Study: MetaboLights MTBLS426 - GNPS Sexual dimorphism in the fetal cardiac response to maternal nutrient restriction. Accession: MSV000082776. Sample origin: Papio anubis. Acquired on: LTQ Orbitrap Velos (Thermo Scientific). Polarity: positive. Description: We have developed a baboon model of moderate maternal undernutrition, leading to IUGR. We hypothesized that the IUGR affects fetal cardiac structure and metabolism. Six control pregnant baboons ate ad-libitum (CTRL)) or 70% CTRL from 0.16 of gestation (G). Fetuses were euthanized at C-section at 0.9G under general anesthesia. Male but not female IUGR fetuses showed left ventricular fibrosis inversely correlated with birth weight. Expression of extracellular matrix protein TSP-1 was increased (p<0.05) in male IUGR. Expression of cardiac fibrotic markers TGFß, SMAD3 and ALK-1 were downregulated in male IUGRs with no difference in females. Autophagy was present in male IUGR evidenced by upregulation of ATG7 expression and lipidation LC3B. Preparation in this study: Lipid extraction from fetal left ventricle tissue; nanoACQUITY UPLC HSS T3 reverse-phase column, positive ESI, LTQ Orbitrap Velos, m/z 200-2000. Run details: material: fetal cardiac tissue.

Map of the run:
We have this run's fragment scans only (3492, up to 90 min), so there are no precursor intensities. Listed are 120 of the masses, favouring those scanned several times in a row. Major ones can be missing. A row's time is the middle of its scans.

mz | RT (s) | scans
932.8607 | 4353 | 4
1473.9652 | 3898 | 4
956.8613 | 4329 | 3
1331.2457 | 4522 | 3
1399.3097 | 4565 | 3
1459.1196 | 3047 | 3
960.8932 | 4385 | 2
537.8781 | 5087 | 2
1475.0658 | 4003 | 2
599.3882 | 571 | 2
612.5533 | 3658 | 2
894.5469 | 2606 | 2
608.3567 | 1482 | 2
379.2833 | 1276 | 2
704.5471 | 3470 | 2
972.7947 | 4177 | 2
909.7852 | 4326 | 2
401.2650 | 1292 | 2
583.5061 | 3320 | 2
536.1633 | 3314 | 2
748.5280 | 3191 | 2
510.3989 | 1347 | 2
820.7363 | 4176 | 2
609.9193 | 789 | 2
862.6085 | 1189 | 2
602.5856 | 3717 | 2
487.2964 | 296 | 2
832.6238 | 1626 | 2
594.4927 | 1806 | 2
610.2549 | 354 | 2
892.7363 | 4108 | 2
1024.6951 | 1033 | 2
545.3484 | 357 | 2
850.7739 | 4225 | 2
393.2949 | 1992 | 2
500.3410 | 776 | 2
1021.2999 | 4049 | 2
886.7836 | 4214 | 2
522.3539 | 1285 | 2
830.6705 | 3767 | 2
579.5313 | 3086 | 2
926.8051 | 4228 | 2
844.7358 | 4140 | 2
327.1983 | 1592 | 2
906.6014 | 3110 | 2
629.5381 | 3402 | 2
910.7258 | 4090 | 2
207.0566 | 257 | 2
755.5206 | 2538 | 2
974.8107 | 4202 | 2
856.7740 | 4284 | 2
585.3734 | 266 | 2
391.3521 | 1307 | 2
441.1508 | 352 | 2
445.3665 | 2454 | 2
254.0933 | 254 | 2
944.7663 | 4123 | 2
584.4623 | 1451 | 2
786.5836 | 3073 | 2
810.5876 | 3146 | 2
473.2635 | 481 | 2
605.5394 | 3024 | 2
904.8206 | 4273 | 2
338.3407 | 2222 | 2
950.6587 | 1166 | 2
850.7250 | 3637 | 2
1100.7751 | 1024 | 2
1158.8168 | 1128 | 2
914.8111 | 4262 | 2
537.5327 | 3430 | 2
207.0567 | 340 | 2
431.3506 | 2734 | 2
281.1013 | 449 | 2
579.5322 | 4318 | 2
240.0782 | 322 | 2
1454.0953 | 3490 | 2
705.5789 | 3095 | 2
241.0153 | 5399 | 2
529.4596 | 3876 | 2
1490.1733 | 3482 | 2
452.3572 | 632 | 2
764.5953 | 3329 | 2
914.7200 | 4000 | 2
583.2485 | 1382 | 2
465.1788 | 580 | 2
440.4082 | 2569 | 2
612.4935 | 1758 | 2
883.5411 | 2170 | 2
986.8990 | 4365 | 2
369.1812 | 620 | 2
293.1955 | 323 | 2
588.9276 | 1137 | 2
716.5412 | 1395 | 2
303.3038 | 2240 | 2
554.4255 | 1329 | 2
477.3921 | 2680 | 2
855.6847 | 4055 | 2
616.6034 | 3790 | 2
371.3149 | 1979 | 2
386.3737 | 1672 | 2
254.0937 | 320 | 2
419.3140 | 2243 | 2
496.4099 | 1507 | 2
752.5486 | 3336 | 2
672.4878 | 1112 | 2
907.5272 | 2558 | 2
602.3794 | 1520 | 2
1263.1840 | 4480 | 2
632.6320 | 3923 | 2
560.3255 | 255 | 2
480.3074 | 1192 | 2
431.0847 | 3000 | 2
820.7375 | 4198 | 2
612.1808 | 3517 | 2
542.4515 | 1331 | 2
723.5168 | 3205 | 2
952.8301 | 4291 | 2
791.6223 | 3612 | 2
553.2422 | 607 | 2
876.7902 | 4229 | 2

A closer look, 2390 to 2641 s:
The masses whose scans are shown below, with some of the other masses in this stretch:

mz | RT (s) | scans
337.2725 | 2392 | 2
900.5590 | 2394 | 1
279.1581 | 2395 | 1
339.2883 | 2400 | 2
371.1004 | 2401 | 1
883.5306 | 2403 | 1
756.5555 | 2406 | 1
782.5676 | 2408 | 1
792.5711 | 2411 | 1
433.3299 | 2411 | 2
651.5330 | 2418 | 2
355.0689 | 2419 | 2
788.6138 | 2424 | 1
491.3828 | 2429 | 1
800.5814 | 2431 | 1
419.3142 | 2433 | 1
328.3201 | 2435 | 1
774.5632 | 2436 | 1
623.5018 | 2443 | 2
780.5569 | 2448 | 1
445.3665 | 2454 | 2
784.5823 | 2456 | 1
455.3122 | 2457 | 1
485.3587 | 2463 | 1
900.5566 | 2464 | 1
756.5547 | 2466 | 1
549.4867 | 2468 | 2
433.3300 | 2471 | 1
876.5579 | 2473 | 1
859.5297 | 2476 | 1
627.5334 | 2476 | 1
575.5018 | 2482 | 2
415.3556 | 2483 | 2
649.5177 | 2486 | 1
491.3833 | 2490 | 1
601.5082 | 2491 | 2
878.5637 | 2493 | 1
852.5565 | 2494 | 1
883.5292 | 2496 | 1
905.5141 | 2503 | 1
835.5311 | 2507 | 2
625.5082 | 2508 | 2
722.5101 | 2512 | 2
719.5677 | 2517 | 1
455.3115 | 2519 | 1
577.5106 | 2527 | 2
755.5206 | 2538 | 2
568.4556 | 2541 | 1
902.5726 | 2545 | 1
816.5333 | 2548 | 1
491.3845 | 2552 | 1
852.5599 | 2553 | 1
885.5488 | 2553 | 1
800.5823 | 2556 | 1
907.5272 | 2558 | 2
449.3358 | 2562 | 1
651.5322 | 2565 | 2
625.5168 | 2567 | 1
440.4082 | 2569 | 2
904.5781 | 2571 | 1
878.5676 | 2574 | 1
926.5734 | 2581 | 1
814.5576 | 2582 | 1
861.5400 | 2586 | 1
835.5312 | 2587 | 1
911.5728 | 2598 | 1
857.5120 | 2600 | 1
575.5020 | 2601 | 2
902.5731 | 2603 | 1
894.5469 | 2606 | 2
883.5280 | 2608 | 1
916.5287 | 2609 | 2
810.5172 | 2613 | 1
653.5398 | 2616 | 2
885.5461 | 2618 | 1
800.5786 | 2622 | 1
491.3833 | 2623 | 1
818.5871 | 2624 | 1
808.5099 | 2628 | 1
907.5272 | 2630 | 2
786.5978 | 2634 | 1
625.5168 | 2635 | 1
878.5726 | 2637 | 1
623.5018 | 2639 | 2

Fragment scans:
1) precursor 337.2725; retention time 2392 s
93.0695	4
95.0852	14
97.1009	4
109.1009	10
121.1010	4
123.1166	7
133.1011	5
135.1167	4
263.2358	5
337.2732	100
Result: Likely the lipid MG 18:2 (C21H38O4, [M+H-H2O]+).
Assigned peaks:
93.0695: C7H9+
95.0852: C7H11+
97.1009: C7H13+
109.1009: C8H13+
121.1010: C9H13+
123.1166: C9H15+
133.1011: C10H13+
135.1167: C10H15+
263.2358: C18H31O+
337.2732: precursor

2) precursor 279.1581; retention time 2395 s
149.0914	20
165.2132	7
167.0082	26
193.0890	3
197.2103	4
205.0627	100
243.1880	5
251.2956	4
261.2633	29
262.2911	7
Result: Composition C16H23O4+; not identified further. A better scan would help confirm this. Much of the strong signal is not assigned to this ion.

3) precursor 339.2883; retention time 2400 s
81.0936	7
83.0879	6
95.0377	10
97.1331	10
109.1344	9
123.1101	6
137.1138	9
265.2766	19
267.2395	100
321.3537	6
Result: Composition C21H39O3+; not identified further. A better scan would help confirm this. Much of the strong signal is not assigned to this ion.

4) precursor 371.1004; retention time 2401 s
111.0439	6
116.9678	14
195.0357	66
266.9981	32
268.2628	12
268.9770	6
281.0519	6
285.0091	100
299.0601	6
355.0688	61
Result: Likely siloxane background ion.

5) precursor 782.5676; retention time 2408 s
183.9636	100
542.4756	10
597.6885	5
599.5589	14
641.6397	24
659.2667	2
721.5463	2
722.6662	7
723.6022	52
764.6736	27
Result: Likely the lipid PC 36:4 (C44H80NO8P, [M+H]+).
Assigned peaks:
183.9636: C2H3NO7P+
542.4756: C32H64NO5+
599.5589: C37H75O5+

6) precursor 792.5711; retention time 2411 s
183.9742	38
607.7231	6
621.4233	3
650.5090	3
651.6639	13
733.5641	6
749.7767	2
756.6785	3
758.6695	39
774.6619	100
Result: Ion formula probably C42H83NO10P+. Much of the strong signal is not assigned to this ion.

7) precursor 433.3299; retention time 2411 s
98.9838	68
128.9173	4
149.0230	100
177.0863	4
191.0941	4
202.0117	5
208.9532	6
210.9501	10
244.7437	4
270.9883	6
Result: Ion formula probably C27H45O4+.
Possible structures for C27H44O4 [M+H]+ (probability):
2-O-decyl 1-O-nonyl benzene-1,2-dicarboxylate, CCCCCCCCCCOC(=O)c1ccccc1C(=O)OCCCCCCCCC 16%
something else 84%
Assigned peaks:
149.0230: C8H5O3+

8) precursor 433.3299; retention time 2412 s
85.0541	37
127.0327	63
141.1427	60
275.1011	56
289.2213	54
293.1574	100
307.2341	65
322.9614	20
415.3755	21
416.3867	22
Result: Ion formula probably C27H45O4+. A better scan would help confirm this. Much of the strong signal is not assigned to this ion.

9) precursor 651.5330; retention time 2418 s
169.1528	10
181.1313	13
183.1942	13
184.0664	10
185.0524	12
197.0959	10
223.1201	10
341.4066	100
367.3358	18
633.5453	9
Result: Composition C43H71O4+; not identified further. A better scan would help confirm this. Much of the strong signal is not assigned to this ion.

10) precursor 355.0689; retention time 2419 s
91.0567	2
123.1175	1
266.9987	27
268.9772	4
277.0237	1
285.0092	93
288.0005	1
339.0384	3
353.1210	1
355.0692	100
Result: Likely siloxane background ion.

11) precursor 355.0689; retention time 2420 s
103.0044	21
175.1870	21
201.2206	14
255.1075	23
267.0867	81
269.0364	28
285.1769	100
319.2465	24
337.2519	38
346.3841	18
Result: Likely siloxane background ion. A better scan would help confirm this.

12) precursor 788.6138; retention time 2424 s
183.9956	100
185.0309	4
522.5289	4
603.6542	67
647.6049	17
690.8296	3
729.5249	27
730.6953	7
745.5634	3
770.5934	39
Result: Ion formula probably C44H87NO8P+.

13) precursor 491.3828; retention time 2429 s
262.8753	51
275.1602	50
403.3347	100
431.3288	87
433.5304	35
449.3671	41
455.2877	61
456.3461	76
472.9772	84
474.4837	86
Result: Ion formula probably C29H51N2O4+. Much of the strong signal is not assigned to this ion.

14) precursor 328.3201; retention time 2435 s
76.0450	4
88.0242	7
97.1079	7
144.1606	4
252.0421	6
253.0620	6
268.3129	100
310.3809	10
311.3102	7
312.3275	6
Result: Composition C20H42NO2+; not identified further.

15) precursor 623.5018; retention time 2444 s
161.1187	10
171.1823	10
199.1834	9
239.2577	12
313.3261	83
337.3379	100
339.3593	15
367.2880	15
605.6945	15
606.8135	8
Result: Composition C41H67O4+; not identified further. A better scan would help confirm this. Much of the strong signal is not assigned to this ion.

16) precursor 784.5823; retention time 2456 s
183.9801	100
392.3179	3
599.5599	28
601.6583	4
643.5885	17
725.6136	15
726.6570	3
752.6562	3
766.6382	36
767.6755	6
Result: Likely the lipid PC 36:3 (C44H82NO8P, [M+H]+).
Assigned peaks:
599.5599: C37H75O5+

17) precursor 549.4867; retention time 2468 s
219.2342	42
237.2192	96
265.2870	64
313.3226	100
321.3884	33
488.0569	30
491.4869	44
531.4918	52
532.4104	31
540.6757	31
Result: Ion formula probably C35H65O4+.

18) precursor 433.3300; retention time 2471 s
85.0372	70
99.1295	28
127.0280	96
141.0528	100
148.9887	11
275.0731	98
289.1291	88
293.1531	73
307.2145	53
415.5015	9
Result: Ion formula probably C27H45O4+. A better scan would help confirm this. Much of the strong signal is not assigned to this ion.

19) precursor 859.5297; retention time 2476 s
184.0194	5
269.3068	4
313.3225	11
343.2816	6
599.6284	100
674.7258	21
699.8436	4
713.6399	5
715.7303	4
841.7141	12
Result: Ion formula probably C50H76NaO10+. Much of the strong signal is not assigned to this ion.

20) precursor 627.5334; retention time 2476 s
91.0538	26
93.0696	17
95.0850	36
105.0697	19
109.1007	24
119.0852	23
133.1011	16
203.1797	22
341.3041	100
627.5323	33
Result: Likely formula C41H72O5 ([M+H-H2O]+, ion C41H71O4+). Likely class: Glycerolipids.
Assigned peaks:
91.0538: C7H7+
93.0696: C7H9+
95.0850: C7H11+
105.0697: C8H9+
109.1007: C8H13+
119.0852: C9H11+
133.1011: C10H13+
203.1797: C15H23+
341.3041: C21H41O3+
627.5323: precursor

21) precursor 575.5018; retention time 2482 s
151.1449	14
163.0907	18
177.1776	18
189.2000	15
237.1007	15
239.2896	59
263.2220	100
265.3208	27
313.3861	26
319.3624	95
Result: Ion formula probably C37H67O4+. Much of the strong signal is not assigned to this ion.

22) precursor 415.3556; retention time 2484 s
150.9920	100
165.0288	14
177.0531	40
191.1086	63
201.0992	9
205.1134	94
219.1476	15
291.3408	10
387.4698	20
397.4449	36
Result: Composition C28H47O2+; not identified further. A better scan would help confirm this. Much of the strong signal is not assigned to this ion.

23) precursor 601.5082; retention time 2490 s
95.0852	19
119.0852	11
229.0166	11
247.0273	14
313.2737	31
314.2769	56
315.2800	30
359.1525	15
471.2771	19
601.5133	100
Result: Fragments with one fitting formula: 119.0852 C9H11+, 95.0852 C7H11+.

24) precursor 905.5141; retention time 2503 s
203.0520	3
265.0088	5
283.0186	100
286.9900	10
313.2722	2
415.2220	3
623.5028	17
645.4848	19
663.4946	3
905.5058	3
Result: Lipid PI 38:6 (C47H79O13P, [M+Na]+); chains and positions are not fixed.
Assigned peaks:
283.0186: C6H13NaO9P+
905.5058: precursor

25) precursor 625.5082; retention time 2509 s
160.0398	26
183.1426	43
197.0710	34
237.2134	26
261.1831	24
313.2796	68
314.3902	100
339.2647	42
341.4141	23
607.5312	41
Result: Ion formula probably C41H67O4+. The selected precursor is its M+2 isotope peak.

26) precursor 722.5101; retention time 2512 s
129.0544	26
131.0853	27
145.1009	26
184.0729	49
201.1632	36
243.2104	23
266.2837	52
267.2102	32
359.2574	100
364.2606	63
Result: Composition C41H73NO7P+; not identified further.
Assigned peaks:
129.0544: C6H9O3+
131.0853: C10H11+
145.1009: C11H13+
184.0729: C5H15NO4P+
201.1632: C15H21+
243.2104: C18H27+
266.2837: C18H36N+
267.2102: C20H27+
359.2574: C23H35O3+

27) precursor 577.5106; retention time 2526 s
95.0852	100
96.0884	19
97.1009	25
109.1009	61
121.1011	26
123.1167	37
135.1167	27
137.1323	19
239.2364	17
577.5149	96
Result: Fragments with one fitting formula: 137.1323 C10H17+, 135.1167 C10H15+, 123.1167 C9H15+, 121.1011 C9H13+, 109.1009 C8H13+, 97.1009 C7H13+, 95.0852 C7H11+.

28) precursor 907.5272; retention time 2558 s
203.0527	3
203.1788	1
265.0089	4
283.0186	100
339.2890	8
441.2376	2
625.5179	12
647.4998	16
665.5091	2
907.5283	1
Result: Likely formula C47H81O13P ([M+Na]+, ion C47H81NaO13P+). Likely class: Glycerophospholipids.
Assigned peaks:
283.0186: C6H13NaO9P+
339.2890: C21H39O3+
907.5283: precursor

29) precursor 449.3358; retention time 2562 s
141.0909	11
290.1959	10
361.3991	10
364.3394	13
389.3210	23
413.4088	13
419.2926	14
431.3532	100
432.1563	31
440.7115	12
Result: Ion formula probably C26H45N2O4+. Much of the strong signal is not assigned to this ion.

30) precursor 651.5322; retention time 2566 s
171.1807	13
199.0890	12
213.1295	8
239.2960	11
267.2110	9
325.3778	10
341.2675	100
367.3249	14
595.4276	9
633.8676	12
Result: Likely formula C43H72O5 ([M+H-H2O]+, ion C43H71O4+). Likely class: Glycerolipids. A better scan would help confirm this.
Assigned peaks:
267.2110: C20H27+
341.2675: C20H37O4+

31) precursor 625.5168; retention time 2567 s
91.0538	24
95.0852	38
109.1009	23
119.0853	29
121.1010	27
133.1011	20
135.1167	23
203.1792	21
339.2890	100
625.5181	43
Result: Likely formula C41H70O5 ([M+H-H2O]+, ion C41H69O4+). Likely class: Glycerolipids.
Assigned peaks:
91.0538: C7H7+
95.0852: C7H11+
109.1009: C8H13+
119.0853: C9H11+
121.1010: C9H13+
133.1011: C10H13+
135.1167: C10H15+
203.1792: C15H23+
339.2890: C21H39O3+
625.5181: precursor

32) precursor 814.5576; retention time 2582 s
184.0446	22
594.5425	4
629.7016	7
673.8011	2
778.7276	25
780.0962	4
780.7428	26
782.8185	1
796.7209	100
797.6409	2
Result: Ion formula probably C44H81NO10P+. Much of the strong signal is not assigned to this ion.

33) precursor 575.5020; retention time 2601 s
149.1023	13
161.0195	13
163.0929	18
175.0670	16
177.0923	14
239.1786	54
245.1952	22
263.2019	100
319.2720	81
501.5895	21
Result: Composition C37H67O4+; not identified further. A better scan would help confirm this.

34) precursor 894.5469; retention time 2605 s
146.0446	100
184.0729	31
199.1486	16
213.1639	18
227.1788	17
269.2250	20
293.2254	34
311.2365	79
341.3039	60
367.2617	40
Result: No confident match or formula.

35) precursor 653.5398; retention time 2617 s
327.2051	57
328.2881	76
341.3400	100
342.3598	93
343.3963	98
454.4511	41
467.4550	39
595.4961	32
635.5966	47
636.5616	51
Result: Ion formula probably C43H71O4+. The selected precursor is its M+2 isotope peak.

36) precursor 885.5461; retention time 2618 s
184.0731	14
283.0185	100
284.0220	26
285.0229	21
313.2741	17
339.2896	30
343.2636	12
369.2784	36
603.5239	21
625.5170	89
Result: Ion formula probably C47H82O13P+.
Assigned peaks:
313.2741: C19H37O3+
339.2896: C21H39O3+
343.2636: C23H35O2+
369.2784: C25H37O2+

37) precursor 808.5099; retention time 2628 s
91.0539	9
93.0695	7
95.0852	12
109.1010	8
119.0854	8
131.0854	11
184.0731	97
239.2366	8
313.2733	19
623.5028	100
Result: Level 3: PS 38:6 | C44H74NO10P | [M+H]+.
Assigned peaks:
91.0539: C7H7+
93.0695: C7H9+
95.0852: C7H11+
109.1010: C8H13+
119.0854: C9H11+
131.0854: C10H11+
239.2366: C16H31O+
313.2733: C19H37O3+

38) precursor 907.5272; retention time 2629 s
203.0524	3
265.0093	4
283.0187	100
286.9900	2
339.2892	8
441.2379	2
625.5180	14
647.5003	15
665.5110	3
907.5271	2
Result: Likely formula C47H81O13P ([M+Na]+, ion C47H81NaO13P+).
Assigned peaks:
283.0187: C6H13NaO9P+
339.2892: C21H39O3+
907.5271: precursor

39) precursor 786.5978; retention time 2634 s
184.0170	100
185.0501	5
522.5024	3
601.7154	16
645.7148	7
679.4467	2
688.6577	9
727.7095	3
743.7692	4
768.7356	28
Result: Ion formula probably C44H85NO8P+.

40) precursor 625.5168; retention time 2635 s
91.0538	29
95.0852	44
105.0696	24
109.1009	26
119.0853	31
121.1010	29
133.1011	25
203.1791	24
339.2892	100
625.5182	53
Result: Likely formula C41H70O5 ([M+H-H2O]+, ion C41H69O4+). Likely class: Glycerolipids.
Assigned peaks:
91.0538: C7H7+
95.0852: C7H11+
105.0696: C8H9+
109.1009: C8H13+
119.0853: C9H11+
121.1010: C9H13+
133.1011: C10H13+
203.1791: C15H23+
339.2892: C21H39O3+
625.5182: precursor

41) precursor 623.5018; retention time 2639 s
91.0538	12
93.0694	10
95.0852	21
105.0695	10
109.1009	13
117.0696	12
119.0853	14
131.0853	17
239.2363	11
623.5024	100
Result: Likely formula C41H68O5 ([M+H-H2O]+, ion C41H67O4+). Likely class: Glycerolipids.
Assigned peaks:
91.0538: C7H7+
93.0694: C7H9+
95.0852: C7H11+
105.0695: C8H9+
109.1009: C8H13+
117.0696: C9H9+
119.0853: C9H11+
131.0853: C10H11+
239.2363: C16H31O+
623.5024: precursor

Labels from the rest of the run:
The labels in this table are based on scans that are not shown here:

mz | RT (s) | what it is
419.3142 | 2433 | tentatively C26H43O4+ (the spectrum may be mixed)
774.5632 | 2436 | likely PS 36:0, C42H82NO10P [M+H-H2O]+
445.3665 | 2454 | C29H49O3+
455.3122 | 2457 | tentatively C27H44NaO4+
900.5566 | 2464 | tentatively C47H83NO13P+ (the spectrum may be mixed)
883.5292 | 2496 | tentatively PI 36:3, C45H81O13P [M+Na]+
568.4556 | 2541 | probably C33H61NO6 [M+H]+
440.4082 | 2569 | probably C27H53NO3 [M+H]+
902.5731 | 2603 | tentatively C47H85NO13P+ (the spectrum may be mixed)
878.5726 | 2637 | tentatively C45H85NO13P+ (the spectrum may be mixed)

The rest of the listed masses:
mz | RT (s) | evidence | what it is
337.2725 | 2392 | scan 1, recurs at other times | likely MG 18:2, C21H38O4 [M+H-H2O]+ (perhaps background, or a peak's tail)
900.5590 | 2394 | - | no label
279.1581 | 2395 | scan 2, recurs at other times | probably C16H23O4+ (the spectrum may be mixed) (perhaps background, or a peak's tail)
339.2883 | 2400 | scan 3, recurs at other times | probably C21H39O3+ (the spectrum may be mixed) (perhaps background, or a peak's tail)
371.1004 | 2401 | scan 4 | probably a siloxane background ion
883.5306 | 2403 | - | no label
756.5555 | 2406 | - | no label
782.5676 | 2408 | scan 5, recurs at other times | likely PC 36:4, C44H80NO8P [M+H]+ (perhaps background, or a peak's tail)
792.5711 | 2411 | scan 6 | tentatively C42H83NO10P+ (the spectrum may be mixed)
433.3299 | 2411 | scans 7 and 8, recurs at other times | tentatively C27H45O4+ (perhaps background, or a peak's tail)
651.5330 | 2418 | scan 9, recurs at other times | probably C43H71O4+ (the spectrum may be mixed) (perhaps background, or a peak's tail)
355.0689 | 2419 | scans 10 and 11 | probably a siloxane background ion
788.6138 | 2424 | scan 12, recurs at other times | tentatively C44H87NO8P+ (perhaps background, or a peak's tail)
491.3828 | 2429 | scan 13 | tentatively C29H51N2O4+ (the spectrum may be mixed)
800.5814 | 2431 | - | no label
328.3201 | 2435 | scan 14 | C20H42NO2+
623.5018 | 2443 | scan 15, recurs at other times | probably C41H67O4+ (the spectrum may be mixed) (perhaps background, or a peak's tail)
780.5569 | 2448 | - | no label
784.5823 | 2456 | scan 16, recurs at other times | likely PC 36:3, C44H82NO8P [M+H]+ (perhaps background, or a peak's tail)
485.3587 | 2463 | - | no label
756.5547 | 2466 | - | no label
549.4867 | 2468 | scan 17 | tentatively C35H65O4+
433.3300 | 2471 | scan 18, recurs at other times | tentatively C27H45O4+ (the spectrum may be mixed) (perhaps background, or a peak's tail)
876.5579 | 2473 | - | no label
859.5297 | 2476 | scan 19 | tentatively C50H76NaO10+ (the spectrum may be mixed)
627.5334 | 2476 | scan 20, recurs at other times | probably C41H72O5 [M+H-H2O]+ (perhaps background, or a peak's tail)
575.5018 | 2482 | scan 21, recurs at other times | tentatively C37H67O4+ (the spectrum may be mixed) (perhaps background, or a peak's tail)
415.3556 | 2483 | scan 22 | probably C28H47O2+ (the spectrum may be mixed)
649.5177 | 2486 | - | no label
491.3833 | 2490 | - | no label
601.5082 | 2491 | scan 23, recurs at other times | no label (perhaps background, or a peak's tail)
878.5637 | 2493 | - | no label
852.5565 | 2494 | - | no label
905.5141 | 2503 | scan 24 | PI 38:6, C47H79O13P [M+Na]+
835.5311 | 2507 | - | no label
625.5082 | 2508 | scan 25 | perhaps an isotope peak of C41H67O4+
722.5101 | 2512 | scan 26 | C41H73NO7P+
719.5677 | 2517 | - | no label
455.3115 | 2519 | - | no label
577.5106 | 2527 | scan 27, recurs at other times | no label (perhaps background, or a peak's tail)
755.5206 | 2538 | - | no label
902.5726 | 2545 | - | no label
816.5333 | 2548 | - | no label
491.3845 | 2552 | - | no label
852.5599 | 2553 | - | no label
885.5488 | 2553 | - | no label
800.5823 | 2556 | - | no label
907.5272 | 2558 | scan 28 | probably C47H81O13P [M+Na]+
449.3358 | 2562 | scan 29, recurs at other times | tentatively C26H45N2O4+ (the spectrum may be mixed) (perhaps background, or a peak's tail)
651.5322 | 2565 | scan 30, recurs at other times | probably C43H72O5 [M+H-H2O]+ (perhaps background, or a peak's tail)
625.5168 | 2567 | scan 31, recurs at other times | probably C41H70O5 [M+H-H2O]+ (perhaps background, or a peak's tail)
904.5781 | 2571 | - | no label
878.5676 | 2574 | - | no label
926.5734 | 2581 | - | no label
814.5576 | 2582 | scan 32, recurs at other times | tentatively C44H81NO10P+ (the spectrum may be mixed) (perhaps background, or a peak's tail)
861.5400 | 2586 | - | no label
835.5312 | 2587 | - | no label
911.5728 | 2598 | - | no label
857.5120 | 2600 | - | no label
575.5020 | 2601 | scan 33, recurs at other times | probably C37H67O4+ (perhaps background, or a peak's tail)
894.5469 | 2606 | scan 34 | no label
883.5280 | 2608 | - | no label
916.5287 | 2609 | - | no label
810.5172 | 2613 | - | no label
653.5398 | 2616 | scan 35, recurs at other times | perhaps an isotope peak of C43H71O4+ (perhaps background, or a peak's tail)
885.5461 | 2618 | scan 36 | tentatively C47H82O13P+
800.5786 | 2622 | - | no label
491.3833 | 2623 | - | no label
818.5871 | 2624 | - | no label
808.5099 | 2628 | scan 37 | PS 38:6, C44H74NO10P [M+H]+
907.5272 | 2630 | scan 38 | probably C47H81O13P [M+Na]+
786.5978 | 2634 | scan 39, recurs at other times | tentatively C44H85NO8P+ (perhaps background, or a peak's tail)
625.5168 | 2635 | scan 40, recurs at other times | probably C41H70O5 [M+H-H2O]+ (perhaps background, or a peak's tail)
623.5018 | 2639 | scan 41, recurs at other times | probably C41H68O5 [M+H-H2O]+ (perhaps background, or a peak's tail)